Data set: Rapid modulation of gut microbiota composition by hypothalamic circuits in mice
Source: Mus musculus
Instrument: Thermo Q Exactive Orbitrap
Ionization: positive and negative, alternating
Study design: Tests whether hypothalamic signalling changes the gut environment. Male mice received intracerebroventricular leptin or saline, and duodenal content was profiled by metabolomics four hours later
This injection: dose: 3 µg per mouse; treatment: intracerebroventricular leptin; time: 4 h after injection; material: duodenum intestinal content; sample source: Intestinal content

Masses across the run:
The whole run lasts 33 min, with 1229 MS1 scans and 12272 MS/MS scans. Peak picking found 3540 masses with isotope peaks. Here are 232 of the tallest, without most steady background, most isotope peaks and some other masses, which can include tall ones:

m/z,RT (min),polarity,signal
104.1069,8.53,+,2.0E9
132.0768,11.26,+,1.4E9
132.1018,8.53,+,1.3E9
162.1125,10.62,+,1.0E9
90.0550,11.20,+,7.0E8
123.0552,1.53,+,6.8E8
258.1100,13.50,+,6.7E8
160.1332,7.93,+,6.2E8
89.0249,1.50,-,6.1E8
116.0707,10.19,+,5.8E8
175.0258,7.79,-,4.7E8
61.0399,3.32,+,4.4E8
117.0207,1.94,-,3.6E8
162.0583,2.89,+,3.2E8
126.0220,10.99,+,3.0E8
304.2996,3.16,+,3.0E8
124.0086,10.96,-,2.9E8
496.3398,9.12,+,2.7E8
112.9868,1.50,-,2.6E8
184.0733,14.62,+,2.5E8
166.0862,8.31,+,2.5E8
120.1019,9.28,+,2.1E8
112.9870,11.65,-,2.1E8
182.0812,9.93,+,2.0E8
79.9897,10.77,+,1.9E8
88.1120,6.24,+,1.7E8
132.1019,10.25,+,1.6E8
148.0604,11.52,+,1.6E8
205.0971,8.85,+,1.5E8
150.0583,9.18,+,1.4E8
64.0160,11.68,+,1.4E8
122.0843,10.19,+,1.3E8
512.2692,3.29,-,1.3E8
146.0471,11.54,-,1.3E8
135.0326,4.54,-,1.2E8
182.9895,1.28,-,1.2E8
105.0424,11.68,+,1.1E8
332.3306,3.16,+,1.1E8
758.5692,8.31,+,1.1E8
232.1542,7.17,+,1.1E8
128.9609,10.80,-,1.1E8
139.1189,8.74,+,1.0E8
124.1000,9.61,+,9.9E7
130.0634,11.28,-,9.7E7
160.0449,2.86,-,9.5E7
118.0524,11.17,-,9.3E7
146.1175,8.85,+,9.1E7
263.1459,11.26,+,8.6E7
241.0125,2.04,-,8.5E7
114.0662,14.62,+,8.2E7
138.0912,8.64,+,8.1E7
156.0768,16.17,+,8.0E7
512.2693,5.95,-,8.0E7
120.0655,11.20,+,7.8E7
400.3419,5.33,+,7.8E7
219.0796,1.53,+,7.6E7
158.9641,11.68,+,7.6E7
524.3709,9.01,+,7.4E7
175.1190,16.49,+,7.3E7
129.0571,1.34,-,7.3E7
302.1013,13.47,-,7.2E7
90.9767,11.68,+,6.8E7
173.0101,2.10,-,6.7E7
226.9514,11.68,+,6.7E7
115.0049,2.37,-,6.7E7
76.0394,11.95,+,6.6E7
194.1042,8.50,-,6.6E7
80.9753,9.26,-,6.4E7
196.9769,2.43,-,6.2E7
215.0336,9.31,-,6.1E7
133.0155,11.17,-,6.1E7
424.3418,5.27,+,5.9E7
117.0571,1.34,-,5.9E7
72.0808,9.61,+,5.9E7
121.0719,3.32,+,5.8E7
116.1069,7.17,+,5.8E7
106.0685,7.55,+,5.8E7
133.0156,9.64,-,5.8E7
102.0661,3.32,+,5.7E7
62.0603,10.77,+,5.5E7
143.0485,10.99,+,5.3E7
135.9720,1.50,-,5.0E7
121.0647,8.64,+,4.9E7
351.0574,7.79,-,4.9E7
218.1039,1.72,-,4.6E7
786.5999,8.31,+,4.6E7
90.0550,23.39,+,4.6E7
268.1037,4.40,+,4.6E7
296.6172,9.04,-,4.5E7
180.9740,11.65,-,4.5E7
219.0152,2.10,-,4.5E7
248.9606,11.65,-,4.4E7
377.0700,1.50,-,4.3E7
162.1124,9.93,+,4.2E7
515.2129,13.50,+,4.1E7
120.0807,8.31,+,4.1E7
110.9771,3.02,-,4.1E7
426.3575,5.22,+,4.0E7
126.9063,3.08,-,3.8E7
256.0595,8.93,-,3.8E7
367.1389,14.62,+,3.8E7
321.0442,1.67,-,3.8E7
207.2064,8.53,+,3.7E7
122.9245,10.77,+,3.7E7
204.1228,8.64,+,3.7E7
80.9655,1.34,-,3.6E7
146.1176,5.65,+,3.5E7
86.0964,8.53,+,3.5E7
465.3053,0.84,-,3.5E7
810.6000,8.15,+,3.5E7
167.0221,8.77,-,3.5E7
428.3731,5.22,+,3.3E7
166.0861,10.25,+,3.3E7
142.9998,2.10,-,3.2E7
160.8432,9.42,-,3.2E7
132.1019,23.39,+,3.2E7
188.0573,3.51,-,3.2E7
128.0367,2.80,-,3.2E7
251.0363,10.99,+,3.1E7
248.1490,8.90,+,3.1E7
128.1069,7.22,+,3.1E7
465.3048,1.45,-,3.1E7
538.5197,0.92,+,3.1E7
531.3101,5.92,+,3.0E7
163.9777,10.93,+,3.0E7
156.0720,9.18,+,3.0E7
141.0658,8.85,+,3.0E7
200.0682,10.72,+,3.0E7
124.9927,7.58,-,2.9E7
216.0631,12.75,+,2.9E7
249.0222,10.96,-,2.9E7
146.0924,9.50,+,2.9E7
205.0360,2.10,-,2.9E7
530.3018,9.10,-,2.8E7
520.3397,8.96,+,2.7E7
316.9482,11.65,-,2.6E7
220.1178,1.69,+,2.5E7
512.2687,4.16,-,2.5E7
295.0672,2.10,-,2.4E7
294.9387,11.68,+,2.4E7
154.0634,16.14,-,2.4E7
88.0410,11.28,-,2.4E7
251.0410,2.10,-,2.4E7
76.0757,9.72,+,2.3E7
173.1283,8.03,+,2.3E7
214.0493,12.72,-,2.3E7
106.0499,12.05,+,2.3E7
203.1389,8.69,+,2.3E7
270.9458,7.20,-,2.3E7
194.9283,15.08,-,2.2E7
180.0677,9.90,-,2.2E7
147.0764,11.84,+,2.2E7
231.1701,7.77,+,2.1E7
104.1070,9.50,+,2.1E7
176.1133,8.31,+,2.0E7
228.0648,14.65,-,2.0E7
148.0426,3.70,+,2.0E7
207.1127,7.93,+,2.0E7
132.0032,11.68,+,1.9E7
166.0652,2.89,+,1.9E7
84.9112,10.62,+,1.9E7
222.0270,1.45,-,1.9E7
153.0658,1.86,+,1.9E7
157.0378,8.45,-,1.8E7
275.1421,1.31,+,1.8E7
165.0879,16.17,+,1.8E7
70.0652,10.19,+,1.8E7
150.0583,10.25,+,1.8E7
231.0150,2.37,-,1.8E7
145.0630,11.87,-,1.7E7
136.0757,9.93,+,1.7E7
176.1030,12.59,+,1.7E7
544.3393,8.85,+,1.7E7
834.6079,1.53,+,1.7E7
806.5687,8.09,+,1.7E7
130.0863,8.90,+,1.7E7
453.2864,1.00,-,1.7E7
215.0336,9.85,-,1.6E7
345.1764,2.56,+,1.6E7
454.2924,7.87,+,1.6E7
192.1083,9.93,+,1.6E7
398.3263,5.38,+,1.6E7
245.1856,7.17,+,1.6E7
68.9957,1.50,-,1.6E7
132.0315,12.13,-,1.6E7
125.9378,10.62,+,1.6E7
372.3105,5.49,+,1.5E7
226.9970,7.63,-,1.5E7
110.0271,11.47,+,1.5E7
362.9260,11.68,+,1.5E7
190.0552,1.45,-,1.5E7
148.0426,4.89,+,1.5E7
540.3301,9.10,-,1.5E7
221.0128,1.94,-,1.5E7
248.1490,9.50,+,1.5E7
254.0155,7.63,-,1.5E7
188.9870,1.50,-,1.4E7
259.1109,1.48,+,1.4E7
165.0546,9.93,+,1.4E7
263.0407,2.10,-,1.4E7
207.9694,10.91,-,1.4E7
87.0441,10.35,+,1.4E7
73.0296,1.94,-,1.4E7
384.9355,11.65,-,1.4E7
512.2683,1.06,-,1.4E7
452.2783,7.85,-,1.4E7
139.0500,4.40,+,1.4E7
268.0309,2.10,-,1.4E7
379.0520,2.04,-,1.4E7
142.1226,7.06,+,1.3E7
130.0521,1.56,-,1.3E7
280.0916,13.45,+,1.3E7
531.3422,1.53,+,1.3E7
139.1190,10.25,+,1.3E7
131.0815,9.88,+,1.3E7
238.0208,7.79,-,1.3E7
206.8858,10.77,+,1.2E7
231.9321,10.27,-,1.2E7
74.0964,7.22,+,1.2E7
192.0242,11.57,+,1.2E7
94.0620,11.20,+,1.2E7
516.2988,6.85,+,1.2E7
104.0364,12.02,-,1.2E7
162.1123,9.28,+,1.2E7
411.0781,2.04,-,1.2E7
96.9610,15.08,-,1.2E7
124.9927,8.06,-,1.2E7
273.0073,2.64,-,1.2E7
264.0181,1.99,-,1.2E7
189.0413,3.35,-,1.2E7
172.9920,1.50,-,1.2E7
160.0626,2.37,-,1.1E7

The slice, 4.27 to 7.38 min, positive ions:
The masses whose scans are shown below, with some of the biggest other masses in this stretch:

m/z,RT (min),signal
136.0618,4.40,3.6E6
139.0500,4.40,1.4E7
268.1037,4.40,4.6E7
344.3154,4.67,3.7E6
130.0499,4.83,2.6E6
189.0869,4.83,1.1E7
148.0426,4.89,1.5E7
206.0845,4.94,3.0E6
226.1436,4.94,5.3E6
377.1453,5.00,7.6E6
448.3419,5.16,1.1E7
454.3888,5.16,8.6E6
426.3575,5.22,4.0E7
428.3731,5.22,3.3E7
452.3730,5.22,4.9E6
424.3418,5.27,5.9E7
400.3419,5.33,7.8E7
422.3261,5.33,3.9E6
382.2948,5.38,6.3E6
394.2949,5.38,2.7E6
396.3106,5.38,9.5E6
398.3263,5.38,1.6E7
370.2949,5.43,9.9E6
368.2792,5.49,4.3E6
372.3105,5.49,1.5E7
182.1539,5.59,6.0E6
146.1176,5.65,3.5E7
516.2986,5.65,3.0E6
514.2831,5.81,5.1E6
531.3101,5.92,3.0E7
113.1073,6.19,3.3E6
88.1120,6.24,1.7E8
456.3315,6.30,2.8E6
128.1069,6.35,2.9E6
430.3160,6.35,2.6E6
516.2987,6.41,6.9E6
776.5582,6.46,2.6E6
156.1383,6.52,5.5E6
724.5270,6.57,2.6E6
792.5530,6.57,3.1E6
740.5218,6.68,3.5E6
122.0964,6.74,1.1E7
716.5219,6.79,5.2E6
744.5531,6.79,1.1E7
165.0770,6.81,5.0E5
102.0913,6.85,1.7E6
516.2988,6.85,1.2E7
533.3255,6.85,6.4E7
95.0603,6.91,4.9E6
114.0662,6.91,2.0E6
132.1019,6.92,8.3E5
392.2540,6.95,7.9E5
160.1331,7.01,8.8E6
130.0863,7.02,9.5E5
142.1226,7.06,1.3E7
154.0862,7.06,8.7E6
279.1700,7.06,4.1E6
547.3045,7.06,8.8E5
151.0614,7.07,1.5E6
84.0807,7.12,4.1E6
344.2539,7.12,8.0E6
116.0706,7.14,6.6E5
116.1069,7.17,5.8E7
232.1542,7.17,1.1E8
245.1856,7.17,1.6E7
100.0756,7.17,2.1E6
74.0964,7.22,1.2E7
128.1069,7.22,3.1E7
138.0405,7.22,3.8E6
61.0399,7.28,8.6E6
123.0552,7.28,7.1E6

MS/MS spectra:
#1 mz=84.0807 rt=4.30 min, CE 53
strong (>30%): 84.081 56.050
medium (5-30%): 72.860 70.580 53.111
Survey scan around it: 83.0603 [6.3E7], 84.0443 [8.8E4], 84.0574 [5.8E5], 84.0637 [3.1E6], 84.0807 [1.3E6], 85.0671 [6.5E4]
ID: Ion formula C5H10N+; adduct and structure open. A better scan would help confirm this. The spectrum may be mixed.

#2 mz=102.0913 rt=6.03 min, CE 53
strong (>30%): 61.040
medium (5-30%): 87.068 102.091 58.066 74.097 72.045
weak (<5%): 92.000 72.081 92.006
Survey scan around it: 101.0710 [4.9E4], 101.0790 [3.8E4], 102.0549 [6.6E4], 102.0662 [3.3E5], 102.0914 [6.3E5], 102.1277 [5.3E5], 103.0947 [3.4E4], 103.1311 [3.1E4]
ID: Tentative composition C5H12NO+. Much of the strong signal is not assigned to this ion. The spectrum may be mixed.

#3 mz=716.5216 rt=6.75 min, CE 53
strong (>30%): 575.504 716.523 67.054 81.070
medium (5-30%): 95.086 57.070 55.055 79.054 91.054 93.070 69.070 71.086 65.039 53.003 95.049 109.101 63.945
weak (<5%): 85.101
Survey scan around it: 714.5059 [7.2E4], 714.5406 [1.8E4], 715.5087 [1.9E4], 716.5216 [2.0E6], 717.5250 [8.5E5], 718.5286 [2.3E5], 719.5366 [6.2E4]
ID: phosphatidylethanolamine; PE 34:2; C39H74NO8P; [M+H]+. Only the total of carbons and double bonds is known.
Fragment ions:
  716.523 C39H75NO8P+ (precursor)
  575.504 C37H67O4+
  109.101 C8H13+
  95.086 C7H11+
  95.049 C6H7O+
  93.070 C7H9+
  91.054 C7H7+
  85.101 C6H13+
  81.070 C6H9+
  79.054 C6H7+
  71.086 C5H11+
  69.070 C5H9+
  67.054 C5H7+
  65.039 C5H5+
  57.070 C4H9+
  55.055 C4H7+
  53.003 C3HO+

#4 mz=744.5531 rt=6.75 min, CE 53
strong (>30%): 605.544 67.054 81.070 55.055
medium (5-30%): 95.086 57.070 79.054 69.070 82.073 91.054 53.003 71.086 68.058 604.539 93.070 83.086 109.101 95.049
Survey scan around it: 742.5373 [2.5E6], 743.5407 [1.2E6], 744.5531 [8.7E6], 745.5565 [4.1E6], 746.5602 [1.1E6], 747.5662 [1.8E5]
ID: Ion formula C41H79NO8P+; adduct and structure open. Confidence 0.92. Likely class: Glycerophospholipids.
Fragment ions:
  109.101 C8H13+
  95.086 C7H11+
  95.049 C6H7O+
  93.070 C7H9+
  91.054 C7H7+
  83.086 C6H11+
  81.070 C6H9+
  79.054 C6H7+
  71.086 C5H11+
  69.070 C5H9+
  67.054 C5H7+
  57.070 C4H9+
  55.055 C4H7+
  53.003 C3HO+

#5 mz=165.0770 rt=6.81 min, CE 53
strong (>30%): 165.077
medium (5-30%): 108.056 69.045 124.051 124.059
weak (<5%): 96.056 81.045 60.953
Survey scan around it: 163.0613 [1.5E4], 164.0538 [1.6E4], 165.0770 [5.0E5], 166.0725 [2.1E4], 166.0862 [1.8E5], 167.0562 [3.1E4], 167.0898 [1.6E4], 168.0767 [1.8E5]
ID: Ion formula C7H9N4O+; adduct and structure open. Confidence 1.00.
Fragment ions:
  165.077 C7H9N4O+ (precursor)
  124.051 C5H6N3O+ loss of C2H3N
  108.056 C5H6N3+ loss of C2H3NO
  96.056 C4H6N3+ loss of C3H3NO
  81.045 C4H5N2+ loss of C3H4N2O
  69.045 C3H5N2+ loss of C4H4N2O

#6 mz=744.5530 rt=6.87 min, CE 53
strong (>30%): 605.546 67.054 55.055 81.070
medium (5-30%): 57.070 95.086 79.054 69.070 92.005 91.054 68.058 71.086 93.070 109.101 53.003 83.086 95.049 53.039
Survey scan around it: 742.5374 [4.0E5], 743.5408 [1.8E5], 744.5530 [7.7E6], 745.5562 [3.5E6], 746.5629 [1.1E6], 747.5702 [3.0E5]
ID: Ion formula C41H79NO8P+; adduct and structure open. Confidence 0.92. Likely class: Glycerophospholipids.
Fragment ions:
  109.101 C8H13+
  95.086 C7H11+
  95.049 C6H7O+
  93.070 C7H9+
  91.054 C7H7+
  83.086 C6H11+
  81.070 C6H9+
  79.054 C6H7+
  71.086 C5H11+
  69.070 C5H9+
  67.054 C5H7+
  57.070 C4H9+
  55.055 C4H7+
  53.039 C4H5+
  53.003 C3HO+

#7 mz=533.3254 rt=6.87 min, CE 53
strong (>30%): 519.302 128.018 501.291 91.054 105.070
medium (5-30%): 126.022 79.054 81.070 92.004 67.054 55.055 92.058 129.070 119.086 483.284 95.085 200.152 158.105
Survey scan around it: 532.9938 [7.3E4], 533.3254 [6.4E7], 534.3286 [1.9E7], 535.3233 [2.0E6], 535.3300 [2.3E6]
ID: Ion formula C26H49N2O7S+; adduct and structure open. Confidence 0.95. Likely class: Steroids and steroid derivatives. This ion alone may not settle the call.
Fragment ions:
  129.070 C10H9+
  126.022 C2H8NO3S+
  119.086 C9H11+
  105.070 C8H9+
  95.085 C7H11+
  91.054 C7H7+
  81.070 C6H9+
  79.054 C6H7+
  67.054 C5H7+
  55.055 C4H7+

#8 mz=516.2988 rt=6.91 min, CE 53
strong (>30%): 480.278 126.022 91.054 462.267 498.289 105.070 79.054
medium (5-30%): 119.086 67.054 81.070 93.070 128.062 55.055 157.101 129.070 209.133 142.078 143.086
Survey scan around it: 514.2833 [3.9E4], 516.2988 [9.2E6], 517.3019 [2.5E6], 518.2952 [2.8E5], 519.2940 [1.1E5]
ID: Ion formula C26H46NO7S+; adduct and structure open. Confidence 1.00. Likely class: Steroids and steroid derivatives.
Fragment ions:
  498.289 C26H44NO6S+ loss of H2O
  480.278 C26H42NO5S+ loss of 2 H2O
  462.267 C26H40NO4S+ loss of 3 H2O
  209.133 C16H17+
  157.101 C12H13+
  143.086 C11H11+
  142.078 C11H10+•
  129.070 C10H9+
  128.062 C10H8+•
  126.022 C2H8NO3S+
  119.086 C9H11+
  105.070 C8H9+
  93.070 C7H9+
  91.054 C7H7+
  81.070 C6H9+
  79.054 C6H7+
  67.054 C5H7+
  55.055 C4H7+

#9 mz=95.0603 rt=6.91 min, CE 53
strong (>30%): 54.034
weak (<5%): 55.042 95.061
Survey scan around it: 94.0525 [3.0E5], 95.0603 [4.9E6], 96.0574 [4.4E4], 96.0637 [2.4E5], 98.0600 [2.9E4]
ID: Ion formula C5H7N2+; adduct and structure open. Confidence 1.00.
Fragment ions:
  95.061 C5H7N2+ (precursor)
  54.034 C3H4N+ loss of C2H3N

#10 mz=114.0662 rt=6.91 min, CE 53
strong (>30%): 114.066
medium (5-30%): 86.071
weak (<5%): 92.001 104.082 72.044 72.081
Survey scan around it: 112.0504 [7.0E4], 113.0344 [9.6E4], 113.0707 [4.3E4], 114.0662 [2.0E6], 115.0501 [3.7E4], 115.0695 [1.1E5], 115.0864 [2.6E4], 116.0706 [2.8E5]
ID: Likely formula C4H7N3O ([M+H]+, ion C4H8N3O+). Confidence 0.92.
Structure candidates, most likely first:
  Creatinine, CN1CC(=O)NC1=N as [M+H]+, p=19%
  Creatine, CN(CC(=O)O)C(=N)N as [M+H-H2O]+, p=14%
  other, p=67%
Fragment ions:
  114.066 C4H8N3O+ (precursor)
  86.071 C3H8N3+ loss of CO
  72.044 C3H6NO+ loss of CH2N2

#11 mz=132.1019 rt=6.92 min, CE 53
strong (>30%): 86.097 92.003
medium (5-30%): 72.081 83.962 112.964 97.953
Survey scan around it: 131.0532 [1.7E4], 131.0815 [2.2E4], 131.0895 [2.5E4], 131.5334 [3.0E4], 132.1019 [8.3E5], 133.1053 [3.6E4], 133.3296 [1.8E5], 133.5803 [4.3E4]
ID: Likely formula C6H13NO2 ([M+H]+, ion C6H14NO2+). Confidence 0.95. Likely class: Carboxylic acids and derivatives.
Structure candidates for C6H13NO2 [M+H]+, most likely first:
  Isoleucine, CCC(C)C(N)C(=O)O, p=18%
  Leucine, CC(C)CC(N)C(=O)O, p=5%
  other, p=77%
Fragment ions:
  86.097 C5H12N+ loss of CH2O2
  72.081 C4H10N+ loss of C2H4O2

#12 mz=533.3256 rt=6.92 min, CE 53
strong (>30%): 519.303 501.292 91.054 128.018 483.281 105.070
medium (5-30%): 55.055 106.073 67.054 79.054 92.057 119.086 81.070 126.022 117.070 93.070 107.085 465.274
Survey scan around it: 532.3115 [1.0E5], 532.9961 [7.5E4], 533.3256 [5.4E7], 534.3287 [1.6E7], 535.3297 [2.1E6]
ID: Ion formula C26H49N2O7S+; adduct and structure open. Confidence 0.97. Likely class: Steroids and steroid derivatives. This ion alone may not settle the call.
Fragment ions:
  126.022 C2H8NO3S+
  119.086 C9H11+
  117.070 C9H9+
  107.085 C8H11+
  105.070 C8H9+
  93.070 C7H9+
  91.054 C7H7+
  81.070 C6H9+
  79.054 C6H7+
  67.054 C5H7+
  55.055 C4H7+

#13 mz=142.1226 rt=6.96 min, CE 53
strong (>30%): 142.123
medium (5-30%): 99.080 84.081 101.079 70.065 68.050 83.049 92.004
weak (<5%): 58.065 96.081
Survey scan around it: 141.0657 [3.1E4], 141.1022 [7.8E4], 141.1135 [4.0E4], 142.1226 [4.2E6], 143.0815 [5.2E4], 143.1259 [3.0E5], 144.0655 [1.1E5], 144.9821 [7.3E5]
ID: Ion formula C8H16NO+; adduct and structure open. Confidence 0.99.
Fragment ions:
  142.123 C8H16NO+ (precursor)
  99.080 C6H11O+ loss of C2H5N
  96.081 C6H10N+ loss of C2H6O
  84.081 C5H10N+ loss of C3H6O
  83.049 C5H7O+ loss of C3H9N
  70.065 C4H8N+ loss of C4H8O
  68.050 C4H6N+ loss of C4H10O
  58.065 C3H8N+ loss of C5H8O

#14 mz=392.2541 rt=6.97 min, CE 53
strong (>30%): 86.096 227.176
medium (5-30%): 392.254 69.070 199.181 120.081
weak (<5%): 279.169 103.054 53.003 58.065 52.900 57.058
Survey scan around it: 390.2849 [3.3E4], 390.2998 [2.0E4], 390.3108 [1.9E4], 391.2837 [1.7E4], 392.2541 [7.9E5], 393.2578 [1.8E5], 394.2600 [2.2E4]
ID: Tentatively Leu-Leu-Phe, CC(C)CC(N)C(=O)NC(CC(C)C)C(=O)NC(Cc1ccccc1)C(=O)O or a related isomer (C21H33N3O4, [M+H]+). Confidence 0.52. Likely class: Polypeptides.
Structure candidates for C21H33N3O4 [M+H]+, most likely first:
  Leu-Leu-Phe, CC(C)CC(N)C(=O)NC(CC(C)C)C(=O)NC(Cc1ccccc1)C(=O)O, p=21%
  Ile-Leu-Phe, CCC(C)C(N)C(=O)NC(CC(C)C)C(=O)NC(Cc1ccccc1)C(=O)O, p=5%
  Leu-Ile-Phe, CCC(C)C(NC(=O)C(N)CC(C)C)C(=O)NC(Cc1ccccc1)C(=O)O, p=5%
  Ile-Ile-Phe, CCC(C)C(N)C(=O)NC(C(=O)NC(Cc1ccccc1)C(=O)O)C(C)CC, p=4%
  other, p=65%
Fragment ions:
  392.254 C21H34N3O4+ (precursor)
  227.176 C12H23N2O2+
  199.181 C11H23N2O+
  120.081 C8H10N+
  86.096 C5H12N+
  69.070 C5H9+

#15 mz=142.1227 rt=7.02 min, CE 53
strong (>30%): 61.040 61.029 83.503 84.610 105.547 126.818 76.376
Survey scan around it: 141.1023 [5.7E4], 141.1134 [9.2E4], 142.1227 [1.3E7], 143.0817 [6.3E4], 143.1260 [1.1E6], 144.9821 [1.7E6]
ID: Tentative composition C8H16NO+. A better scan would help confirm this. Much of the strong signal is not assigned to this ion.

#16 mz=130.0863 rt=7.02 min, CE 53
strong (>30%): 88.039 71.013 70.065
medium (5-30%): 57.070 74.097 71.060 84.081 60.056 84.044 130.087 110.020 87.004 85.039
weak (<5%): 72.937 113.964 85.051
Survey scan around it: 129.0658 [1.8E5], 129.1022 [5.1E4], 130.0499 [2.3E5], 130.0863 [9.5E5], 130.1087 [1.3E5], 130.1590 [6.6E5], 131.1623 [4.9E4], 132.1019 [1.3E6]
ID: Likely formula C6H11NO2 ([M+H]+, ion C6H12NO2+). Confidence 0.91.
Structure candidates for C6H11NO2 [M+H]+, most likely first:
  CC(C)NC(=O)C=CO (in silico), p=9%
  3-propoxyprop-2-enamide, CCCOC=CC(N)=O, p=3%
  3-hydroxy-N-propylprop-2-enamide, CCCNC(=O)C=CO, p=3%
  other, p=85%
Fragment ions:
  130.087 C6H12NO2+ (precursor)
  88.039 C3H6NO2+ loss of C3H6
  84.081 C5H10N+ loss of CH2O2
  84.044 C4H6NO+ loss of C2H6O
  74.097 C4H12N+ loss of C2O2
  71.013 C3H3O2+ loss of C3H9N
  70.065 C4H8N+ loss of C2H4O2
  57.070 C4H9+ loss of C2H3NO2

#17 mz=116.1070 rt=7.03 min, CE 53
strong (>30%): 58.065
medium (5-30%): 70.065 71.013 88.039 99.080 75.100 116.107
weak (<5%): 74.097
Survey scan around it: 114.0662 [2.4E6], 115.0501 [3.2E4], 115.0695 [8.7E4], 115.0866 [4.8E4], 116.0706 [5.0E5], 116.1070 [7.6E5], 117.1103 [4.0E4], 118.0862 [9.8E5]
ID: Ion formula C6H14NO+; adduct and structure open. Confidence 1.00.
Fragment ions:
  116.107 C6H14NO+ (precursor)
  99.080 C6H11O+ loss of NH3
  70.065 C4H8N+ loss of C2H6O
  58.065 C3H8N+ loss of C3H6O

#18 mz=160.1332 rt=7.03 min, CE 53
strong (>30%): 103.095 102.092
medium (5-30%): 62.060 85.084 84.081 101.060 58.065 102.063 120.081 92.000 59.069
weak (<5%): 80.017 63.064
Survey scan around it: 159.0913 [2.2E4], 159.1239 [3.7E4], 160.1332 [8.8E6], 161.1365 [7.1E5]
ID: Ion formula C8H18NO2+; adduct and structure open. Much of the strong signal is not assigned to this ion.

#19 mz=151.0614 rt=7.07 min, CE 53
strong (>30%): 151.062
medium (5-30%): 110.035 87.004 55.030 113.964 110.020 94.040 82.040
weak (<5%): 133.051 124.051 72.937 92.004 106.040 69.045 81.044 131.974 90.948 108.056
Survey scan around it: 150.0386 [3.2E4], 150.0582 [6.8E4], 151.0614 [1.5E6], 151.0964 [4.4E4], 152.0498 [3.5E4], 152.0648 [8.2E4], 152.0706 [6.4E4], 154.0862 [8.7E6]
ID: Ion formula C6H7N4O+; adduct and structure open. Confidence 1.00. Likely class: Imidazopyrimidines.
Fragment ions:
  151.062 C6H7N4O+ (precursor)
  133.051 C6H5N4+ loss of H2O
  124.051 C5H6N3O+ loss of HCN
  110.035 C4H4N3O+ loss of C2H3N
  108.056 C5H6N3+ loss of HNCO
  106.040 C5H4N3+ loss of CH3NO
  94.040 C4H4N3+ loss of C2H3NO
  82.040 C3H4N3+ loss of C3H3NO
  81.044 C4H5N2+ loss of C2H2N2O
  69.045 C3H5N2+ loss of C3H2N2O
  55.030 C2H3N2+ loss of C4H4N2O

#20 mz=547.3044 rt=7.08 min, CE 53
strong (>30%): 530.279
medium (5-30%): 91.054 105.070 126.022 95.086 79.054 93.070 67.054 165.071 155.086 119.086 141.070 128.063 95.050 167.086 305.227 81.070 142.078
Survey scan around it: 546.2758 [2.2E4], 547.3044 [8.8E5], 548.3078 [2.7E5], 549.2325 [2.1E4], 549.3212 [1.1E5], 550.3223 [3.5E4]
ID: Candidate ion formulas, none certain: C28H44N4O5P+ 0.13. Precursor loses NH3 to 530.279. Small ions: 167.086 C13H11+, 141.070 C11H9+, 119.086 C9H11+, 105.070 C8H9+, 95.086 C7H11+, 95.050 C6H7O+, 93.070 C7H9+, 91.054 C7H7+, 81.070 C6H9+, 79.054 C6H7+, 67.054 C5H7+.

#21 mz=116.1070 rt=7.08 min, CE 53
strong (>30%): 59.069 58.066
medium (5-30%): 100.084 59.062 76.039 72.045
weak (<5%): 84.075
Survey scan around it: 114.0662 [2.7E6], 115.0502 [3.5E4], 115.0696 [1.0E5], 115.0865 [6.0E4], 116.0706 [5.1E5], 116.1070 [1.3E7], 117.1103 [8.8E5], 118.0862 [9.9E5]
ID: Ion formula C6H14NO+; adduct and structure open. Much of the strong signal is not assigned to this ion.

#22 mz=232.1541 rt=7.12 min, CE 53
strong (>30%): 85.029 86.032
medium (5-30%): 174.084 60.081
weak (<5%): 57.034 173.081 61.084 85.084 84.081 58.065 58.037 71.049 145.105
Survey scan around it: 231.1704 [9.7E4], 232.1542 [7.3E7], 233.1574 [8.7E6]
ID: [M+H]+ of CAR 4:0, C11H21NO4; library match, given at the level the spectrum supports. Branching and the place of the chain on the backbone are not determined. Class: acylcarnitine.
Fragment ions:
  85.029 C4H5O2+
  84.081 C5H10N+
  71.049 C4H7O+
  60.081 C3H10N+
  57.034 C3H5O+

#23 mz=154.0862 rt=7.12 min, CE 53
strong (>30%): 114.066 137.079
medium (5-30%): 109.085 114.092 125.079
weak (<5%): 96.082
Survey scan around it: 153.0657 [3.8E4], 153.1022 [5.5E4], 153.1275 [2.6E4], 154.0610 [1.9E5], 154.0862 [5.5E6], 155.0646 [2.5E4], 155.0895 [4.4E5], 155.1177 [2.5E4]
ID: Ion formula C8H12NO2+; adduct and structure open. A better scan would help confirm this.

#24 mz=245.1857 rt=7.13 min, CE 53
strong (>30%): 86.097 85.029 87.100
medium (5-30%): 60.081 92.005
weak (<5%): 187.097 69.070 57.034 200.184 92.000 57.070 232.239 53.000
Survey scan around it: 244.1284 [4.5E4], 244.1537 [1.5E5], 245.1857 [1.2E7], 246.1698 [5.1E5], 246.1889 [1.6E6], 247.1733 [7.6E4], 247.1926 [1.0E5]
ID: Tentatively Leucylleucine, CC(C)CC(N)C(=O)NC(CC(C)C)C(=O)O or a related isomer (C12H24N2O3, [M+H]+). Confidence 0.53. Likely class: Carboxylic acids and derivatives.
Fragment ions:
  86.097 C5H12N+
  85.029 C4H5O2+
  60.081 C3H10N+

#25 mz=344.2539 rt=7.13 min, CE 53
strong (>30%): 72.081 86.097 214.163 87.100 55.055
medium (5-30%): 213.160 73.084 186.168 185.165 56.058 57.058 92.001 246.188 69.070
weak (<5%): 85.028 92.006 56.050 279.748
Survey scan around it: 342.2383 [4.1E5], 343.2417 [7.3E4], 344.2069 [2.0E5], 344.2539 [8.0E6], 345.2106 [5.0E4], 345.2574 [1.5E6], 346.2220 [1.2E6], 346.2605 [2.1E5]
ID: Tentatively Val-Leu-Ile, CCC(C)C(NC(=O)C(CC(C)C)NC(=O)C(N)C(C)C)C(=O)O or a related isomer (C17H33N3O4, [M+H]+). Confidence 0.51. Likely class: Polypeptides.
Fragment ions:
  213.160 C11H21N2O2+
  185.165 C10H21N2O+
  86.097 C5H12N+
  72.081 C4H10N+
  69.070 C5H9+
  55.055 C4H7+

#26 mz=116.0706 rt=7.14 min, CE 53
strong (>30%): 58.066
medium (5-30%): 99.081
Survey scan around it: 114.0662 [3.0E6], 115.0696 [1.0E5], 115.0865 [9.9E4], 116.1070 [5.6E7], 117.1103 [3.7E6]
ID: Likely formula C5H9NO2 ([M+H]+, ion C5H10NO2+). Confidence 0.70. The spectrum may be mixed.
Fragment ions:
  58.066 C3H8N+ loss of C2H2O2

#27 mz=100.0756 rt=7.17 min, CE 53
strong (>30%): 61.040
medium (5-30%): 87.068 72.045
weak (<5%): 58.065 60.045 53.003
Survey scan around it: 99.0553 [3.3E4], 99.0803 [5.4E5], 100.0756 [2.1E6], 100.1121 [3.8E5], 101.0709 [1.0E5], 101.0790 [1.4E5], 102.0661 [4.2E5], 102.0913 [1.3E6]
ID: Ion formula C5H10NO+; adduct and structure open. Much of the strong signal is not assigned to this ion.

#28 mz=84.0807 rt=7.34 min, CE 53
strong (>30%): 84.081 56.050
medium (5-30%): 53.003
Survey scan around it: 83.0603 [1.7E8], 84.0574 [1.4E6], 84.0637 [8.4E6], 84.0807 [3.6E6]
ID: Ion formula C5H10N+; adduct and structure open. Confidence 1.00.
Structure candidates for C5H11NO [M+H-H2O]+, most likely first:
  Isovaleramide, CC(C)CC(N)=O, p=20%
  N-Butylformamide, CCCCNC=O, p=5%
  other, p=75%
Fragment ions:
  84.081 C5H10N+ (precursor)
  56.050 C3H6N+ loss of C2H4

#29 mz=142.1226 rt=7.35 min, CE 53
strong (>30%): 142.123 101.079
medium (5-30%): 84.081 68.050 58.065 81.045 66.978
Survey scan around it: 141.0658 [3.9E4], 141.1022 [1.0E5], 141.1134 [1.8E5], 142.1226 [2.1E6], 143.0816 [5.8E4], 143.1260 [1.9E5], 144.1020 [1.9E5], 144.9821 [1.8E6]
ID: Ion formula C8H16NO+; adduct and structure open.

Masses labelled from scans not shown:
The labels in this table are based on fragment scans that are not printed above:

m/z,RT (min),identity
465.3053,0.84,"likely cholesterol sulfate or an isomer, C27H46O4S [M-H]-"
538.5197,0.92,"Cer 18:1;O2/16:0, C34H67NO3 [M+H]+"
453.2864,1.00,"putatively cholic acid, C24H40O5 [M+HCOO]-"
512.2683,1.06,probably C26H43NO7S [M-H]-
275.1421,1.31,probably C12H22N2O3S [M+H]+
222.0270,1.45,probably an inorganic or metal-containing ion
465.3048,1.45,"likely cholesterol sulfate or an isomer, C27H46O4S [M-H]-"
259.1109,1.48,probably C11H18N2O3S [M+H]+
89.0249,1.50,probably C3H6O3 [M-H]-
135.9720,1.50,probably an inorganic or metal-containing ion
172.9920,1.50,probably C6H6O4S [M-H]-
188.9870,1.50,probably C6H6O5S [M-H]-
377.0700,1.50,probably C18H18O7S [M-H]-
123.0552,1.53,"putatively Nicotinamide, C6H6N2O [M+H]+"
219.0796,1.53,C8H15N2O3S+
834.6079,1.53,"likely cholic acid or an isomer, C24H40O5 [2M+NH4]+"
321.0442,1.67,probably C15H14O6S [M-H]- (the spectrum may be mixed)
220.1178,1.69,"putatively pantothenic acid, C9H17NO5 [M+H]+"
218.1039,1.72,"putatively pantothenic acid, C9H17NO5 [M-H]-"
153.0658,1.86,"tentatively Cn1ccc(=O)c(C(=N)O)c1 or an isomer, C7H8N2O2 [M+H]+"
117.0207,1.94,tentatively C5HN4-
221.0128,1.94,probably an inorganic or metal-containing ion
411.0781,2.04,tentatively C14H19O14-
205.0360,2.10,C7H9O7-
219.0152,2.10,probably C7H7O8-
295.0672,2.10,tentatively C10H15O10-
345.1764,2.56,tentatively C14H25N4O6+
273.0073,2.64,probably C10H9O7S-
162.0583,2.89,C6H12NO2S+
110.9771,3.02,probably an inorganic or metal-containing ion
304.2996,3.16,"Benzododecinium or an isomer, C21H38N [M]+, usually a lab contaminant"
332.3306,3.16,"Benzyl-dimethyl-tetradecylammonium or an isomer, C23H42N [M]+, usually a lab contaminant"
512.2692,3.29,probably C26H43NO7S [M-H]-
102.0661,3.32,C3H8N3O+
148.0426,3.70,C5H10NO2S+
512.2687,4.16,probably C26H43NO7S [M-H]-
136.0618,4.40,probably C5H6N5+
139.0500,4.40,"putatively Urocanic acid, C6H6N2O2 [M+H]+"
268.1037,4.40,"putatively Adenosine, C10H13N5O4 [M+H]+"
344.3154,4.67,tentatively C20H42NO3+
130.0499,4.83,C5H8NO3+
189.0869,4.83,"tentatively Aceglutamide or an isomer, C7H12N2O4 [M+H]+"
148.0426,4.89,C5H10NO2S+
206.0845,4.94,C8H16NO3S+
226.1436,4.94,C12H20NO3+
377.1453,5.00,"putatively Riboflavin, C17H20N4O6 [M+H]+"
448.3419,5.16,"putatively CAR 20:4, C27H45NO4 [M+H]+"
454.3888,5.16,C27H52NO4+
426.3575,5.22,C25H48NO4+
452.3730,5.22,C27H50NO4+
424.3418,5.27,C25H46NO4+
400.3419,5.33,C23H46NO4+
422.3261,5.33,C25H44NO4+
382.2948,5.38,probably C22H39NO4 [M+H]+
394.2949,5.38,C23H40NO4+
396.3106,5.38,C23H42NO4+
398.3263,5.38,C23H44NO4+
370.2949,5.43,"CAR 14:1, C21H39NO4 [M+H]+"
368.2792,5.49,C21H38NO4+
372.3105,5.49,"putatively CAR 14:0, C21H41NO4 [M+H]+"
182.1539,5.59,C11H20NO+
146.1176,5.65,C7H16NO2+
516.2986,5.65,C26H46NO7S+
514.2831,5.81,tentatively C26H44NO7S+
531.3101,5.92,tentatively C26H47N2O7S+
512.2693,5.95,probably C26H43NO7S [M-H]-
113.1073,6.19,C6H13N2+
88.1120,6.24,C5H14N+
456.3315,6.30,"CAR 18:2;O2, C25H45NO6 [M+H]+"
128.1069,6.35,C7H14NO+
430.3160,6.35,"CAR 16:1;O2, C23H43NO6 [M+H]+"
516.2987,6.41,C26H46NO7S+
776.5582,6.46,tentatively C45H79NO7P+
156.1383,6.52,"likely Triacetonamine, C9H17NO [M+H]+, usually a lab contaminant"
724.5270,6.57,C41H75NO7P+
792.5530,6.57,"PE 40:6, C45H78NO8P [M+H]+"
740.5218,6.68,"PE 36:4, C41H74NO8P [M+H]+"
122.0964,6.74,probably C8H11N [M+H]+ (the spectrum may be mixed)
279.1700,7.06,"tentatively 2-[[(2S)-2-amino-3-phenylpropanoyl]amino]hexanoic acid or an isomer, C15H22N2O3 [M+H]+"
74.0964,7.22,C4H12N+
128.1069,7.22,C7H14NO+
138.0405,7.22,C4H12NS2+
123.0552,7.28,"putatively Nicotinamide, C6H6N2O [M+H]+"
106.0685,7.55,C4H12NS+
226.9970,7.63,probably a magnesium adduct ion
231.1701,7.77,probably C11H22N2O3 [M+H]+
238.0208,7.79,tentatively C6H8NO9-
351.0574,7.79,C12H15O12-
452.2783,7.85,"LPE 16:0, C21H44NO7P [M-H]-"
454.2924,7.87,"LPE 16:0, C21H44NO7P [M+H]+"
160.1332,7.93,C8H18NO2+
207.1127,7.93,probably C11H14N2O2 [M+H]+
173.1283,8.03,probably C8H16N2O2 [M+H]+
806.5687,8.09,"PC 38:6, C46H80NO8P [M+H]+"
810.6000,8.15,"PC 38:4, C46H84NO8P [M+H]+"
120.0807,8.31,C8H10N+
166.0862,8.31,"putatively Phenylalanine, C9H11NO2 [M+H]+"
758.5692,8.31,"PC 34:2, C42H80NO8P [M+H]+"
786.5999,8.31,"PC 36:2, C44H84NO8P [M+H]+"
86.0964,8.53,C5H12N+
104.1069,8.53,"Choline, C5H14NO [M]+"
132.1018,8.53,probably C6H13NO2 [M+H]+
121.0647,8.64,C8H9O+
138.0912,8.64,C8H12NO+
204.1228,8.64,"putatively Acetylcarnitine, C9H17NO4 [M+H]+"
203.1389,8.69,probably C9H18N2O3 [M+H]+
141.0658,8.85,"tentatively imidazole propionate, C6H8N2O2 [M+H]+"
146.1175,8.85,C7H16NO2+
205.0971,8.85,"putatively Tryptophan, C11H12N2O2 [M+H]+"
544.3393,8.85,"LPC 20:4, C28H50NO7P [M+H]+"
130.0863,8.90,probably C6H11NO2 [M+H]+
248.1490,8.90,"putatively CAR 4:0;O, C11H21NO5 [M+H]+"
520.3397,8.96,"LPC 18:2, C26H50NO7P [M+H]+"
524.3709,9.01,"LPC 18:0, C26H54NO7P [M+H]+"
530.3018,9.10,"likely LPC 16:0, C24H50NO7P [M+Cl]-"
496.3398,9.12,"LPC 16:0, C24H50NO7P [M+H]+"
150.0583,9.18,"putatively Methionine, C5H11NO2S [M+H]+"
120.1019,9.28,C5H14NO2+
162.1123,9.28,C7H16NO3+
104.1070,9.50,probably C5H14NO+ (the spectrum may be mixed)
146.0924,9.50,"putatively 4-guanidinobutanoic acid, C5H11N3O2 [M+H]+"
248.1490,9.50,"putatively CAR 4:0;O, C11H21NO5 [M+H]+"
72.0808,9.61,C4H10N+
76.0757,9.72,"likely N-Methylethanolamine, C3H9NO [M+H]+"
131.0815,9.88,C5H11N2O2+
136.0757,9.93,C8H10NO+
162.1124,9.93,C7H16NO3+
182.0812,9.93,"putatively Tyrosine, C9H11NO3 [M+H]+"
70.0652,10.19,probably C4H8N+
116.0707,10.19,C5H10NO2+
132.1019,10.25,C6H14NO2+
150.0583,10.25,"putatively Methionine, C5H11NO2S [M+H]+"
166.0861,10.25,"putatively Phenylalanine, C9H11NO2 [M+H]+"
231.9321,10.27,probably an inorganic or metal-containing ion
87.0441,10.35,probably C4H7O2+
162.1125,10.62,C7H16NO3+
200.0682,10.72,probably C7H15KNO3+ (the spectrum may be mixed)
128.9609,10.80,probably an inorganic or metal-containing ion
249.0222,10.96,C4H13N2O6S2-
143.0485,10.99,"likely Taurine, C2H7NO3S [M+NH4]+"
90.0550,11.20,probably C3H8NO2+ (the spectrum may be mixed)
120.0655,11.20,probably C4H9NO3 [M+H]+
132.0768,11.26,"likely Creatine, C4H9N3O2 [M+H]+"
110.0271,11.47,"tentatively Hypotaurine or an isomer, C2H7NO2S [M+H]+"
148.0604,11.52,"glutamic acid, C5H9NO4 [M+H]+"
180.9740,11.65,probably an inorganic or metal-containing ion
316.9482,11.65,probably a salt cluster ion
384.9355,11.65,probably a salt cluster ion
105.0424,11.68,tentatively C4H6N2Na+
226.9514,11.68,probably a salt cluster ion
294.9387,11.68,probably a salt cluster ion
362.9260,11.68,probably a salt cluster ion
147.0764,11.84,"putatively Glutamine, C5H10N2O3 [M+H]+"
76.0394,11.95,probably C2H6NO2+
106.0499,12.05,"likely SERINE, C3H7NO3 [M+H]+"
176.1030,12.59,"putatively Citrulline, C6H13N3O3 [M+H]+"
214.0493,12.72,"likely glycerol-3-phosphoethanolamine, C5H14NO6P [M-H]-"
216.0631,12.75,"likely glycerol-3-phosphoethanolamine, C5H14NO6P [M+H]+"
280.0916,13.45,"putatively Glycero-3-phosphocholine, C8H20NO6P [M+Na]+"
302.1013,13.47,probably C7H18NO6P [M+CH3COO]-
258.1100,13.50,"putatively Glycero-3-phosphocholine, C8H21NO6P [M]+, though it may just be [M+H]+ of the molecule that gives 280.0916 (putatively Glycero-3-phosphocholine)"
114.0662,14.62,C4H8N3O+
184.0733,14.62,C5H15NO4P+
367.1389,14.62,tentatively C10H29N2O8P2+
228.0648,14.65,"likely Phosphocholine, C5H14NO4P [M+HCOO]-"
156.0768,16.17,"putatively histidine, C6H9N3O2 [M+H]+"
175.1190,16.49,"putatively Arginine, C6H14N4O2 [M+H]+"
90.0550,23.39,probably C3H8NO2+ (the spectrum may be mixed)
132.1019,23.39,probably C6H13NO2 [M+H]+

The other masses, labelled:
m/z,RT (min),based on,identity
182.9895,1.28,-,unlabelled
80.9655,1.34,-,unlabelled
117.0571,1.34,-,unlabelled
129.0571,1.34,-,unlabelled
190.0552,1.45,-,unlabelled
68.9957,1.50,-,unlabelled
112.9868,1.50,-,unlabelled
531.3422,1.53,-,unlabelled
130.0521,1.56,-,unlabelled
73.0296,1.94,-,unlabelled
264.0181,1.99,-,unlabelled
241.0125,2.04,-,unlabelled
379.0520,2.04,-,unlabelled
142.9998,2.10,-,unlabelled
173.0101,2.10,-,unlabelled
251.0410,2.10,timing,probably [M+HCOO]- of the molecule that gives 205.0360 (C7H10O7)
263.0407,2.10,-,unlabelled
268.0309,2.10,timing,probably [M+NO3]- of the molecule that gives 205.0360 (C7H10O7)
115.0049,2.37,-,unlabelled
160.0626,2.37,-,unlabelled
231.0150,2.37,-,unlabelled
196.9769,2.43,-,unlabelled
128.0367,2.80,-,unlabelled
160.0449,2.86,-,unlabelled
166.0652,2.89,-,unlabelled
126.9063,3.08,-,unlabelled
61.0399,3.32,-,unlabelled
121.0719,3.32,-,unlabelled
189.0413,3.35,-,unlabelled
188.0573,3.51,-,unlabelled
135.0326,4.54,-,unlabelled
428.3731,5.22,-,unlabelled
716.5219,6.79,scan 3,"PE 34:2, C39H74NO8P [M+H]+"
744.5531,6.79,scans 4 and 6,C41H79NO8P+
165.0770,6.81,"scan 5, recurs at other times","C7H9N4O+ (perhaps background, or a peak's tail)"
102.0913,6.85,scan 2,tentatively C5H12NO+ (the spectrum may be mixed)
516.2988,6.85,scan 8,C26H46NO7S+
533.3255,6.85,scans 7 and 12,probably C26H49N2O7S+
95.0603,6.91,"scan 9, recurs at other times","C5H7N2+ (perhaps background, or a peak's tail)"
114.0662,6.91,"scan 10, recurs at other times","probably C4H7N3O [M+H]+ (perhaps background, or a peak's tail)"
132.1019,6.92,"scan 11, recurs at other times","probably C6H13NO2 [M+H]+ (perhaps background, or a peak's tail)"
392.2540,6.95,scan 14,"tentatively Leu-Leu-Phe or an isomer, C21H33N3O4 [M+H]+"
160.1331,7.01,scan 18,probably C8H18NO2+ (the spectrum may be mixed)
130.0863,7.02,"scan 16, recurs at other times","probably C6H11NO2 [M+H]+ (perhaps background, or a peak's tail)"
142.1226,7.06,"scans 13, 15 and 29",C8H16NO+
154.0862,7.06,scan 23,probably C8H12NO2+
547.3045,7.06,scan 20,unlabelled
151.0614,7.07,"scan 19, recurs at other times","C6H7N4O+ (perhaps background, or a peak's tail)"
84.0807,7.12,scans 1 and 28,probably C5H10N+ (the spectrum may be mixed)
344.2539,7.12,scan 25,"tentatively Val-Leu-Ile or an isomer, C17H33N3O4 [M+H]+"
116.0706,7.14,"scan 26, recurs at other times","probably C5H9NO2 [M+H]+ (the spectrum may be mixed) (perhaps background, or a peak's tail)"
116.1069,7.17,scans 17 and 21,C6H14NO+
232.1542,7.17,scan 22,"putatively CAR 4:0, C11H21NO4 [M+H]+"
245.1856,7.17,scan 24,"tentatively Leucylleucine or an isomer, C12H24N2O3 [M+H]+"
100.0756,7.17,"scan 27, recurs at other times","probably C5H10NO+ (the spectrum may be mixed) (perhaps background, or a peak's tail)"
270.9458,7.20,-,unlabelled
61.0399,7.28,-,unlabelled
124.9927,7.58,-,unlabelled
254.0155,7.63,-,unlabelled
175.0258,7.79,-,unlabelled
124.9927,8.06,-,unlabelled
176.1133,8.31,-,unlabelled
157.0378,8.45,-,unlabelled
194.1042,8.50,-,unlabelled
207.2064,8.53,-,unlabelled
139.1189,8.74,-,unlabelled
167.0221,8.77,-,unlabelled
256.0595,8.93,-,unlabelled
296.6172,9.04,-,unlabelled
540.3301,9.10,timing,probably [M+HCOO]- of the molecule that gives 530.3018 (likely LPC 16:0)
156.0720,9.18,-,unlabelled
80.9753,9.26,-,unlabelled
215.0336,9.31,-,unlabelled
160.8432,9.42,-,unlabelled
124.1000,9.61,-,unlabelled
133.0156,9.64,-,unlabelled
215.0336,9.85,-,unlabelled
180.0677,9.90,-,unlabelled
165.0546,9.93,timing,probably [M+H-NH3]+ of the molecule that gives 182.0812 (putatively Tyrosine)
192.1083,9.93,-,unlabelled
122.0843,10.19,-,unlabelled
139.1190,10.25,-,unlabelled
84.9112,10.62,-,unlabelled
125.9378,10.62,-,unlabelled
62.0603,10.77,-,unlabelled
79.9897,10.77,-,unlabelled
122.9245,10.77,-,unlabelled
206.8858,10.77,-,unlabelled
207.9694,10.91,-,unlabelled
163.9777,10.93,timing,probably [M+K]+ of the molecule that gives 143.0485 (likely Taurine)
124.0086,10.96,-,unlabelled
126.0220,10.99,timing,probably [M+H]+ of the molecule that gives 143.0485 (likely Taurine)
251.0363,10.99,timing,probably [2M+H]+ of the molecule that gives 143.0485 (likely Taurine)
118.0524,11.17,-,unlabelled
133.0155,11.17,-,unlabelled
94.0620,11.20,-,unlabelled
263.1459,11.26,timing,probably [2M+H]+ of the molecule that gives 132.0768 (likely Creatine)
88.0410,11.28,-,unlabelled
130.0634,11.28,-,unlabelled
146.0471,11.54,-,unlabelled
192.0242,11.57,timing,probably [M+2Na-H]+ of the molecule that gives 148.0604 (glutamic acid)
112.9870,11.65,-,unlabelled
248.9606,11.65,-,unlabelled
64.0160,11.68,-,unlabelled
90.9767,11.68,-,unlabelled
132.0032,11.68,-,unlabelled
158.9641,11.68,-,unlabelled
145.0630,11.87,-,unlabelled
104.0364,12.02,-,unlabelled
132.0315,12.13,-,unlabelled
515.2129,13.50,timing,probably [2M+H]+ of the molecule that gives 280.0916 (putatively Glycero-3-phosphocholine)
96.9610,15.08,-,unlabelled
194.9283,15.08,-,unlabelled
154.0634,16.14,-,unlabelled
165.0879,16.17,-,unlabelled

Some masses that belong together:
- At 2.10 min, 3 masses probably come from one molecule, C7H10O7: 205.0360 [M-H]-, 251.0410 [M+HCOO]- and 268.0309 [M+NO3]-.
- At 9.10 min, 2 masses probably come from one molecule, likely LPC 16:0 (C24H50NO7P): 530.3018 [M+Cl]- and 540.3301 [M+HCOO]-.
- At 9.93 min, 2 masses probably come from one molecule, putatively Tyrosine (C9H11NO3): 182.0812 [M+H]+ and 165.0546 [M+H-NH3]+.
- At 10.99 min, 4 masses probably come from one molecule, likely Taurine (C2H7NO3S): 143.0485 [M+NH4]+, 126.0220 [M+H]+, 163.9777 [M+K]+ and 251.0363 [2M+H]+.
- At 11.26 min, 2 masses probably come from one molecule, likely Creatine (C4H9N3O2): 132.0768 [M+H]+ and 263.1459 [2M+H]+.
- At 11.52 min, 2 masses probably come from one molecule, glutamic acid (C5H9NO4): 148.0604 [M+H]+ and 192.0242 [M+2Na-H]+.
- At 13.45 min, 2 masses probably come from one molecule, putatively Glycero-3-phosphocholine (C8H20NO6P): 280.0916 [M+Na]+ and 515.2129 [2M+H]+.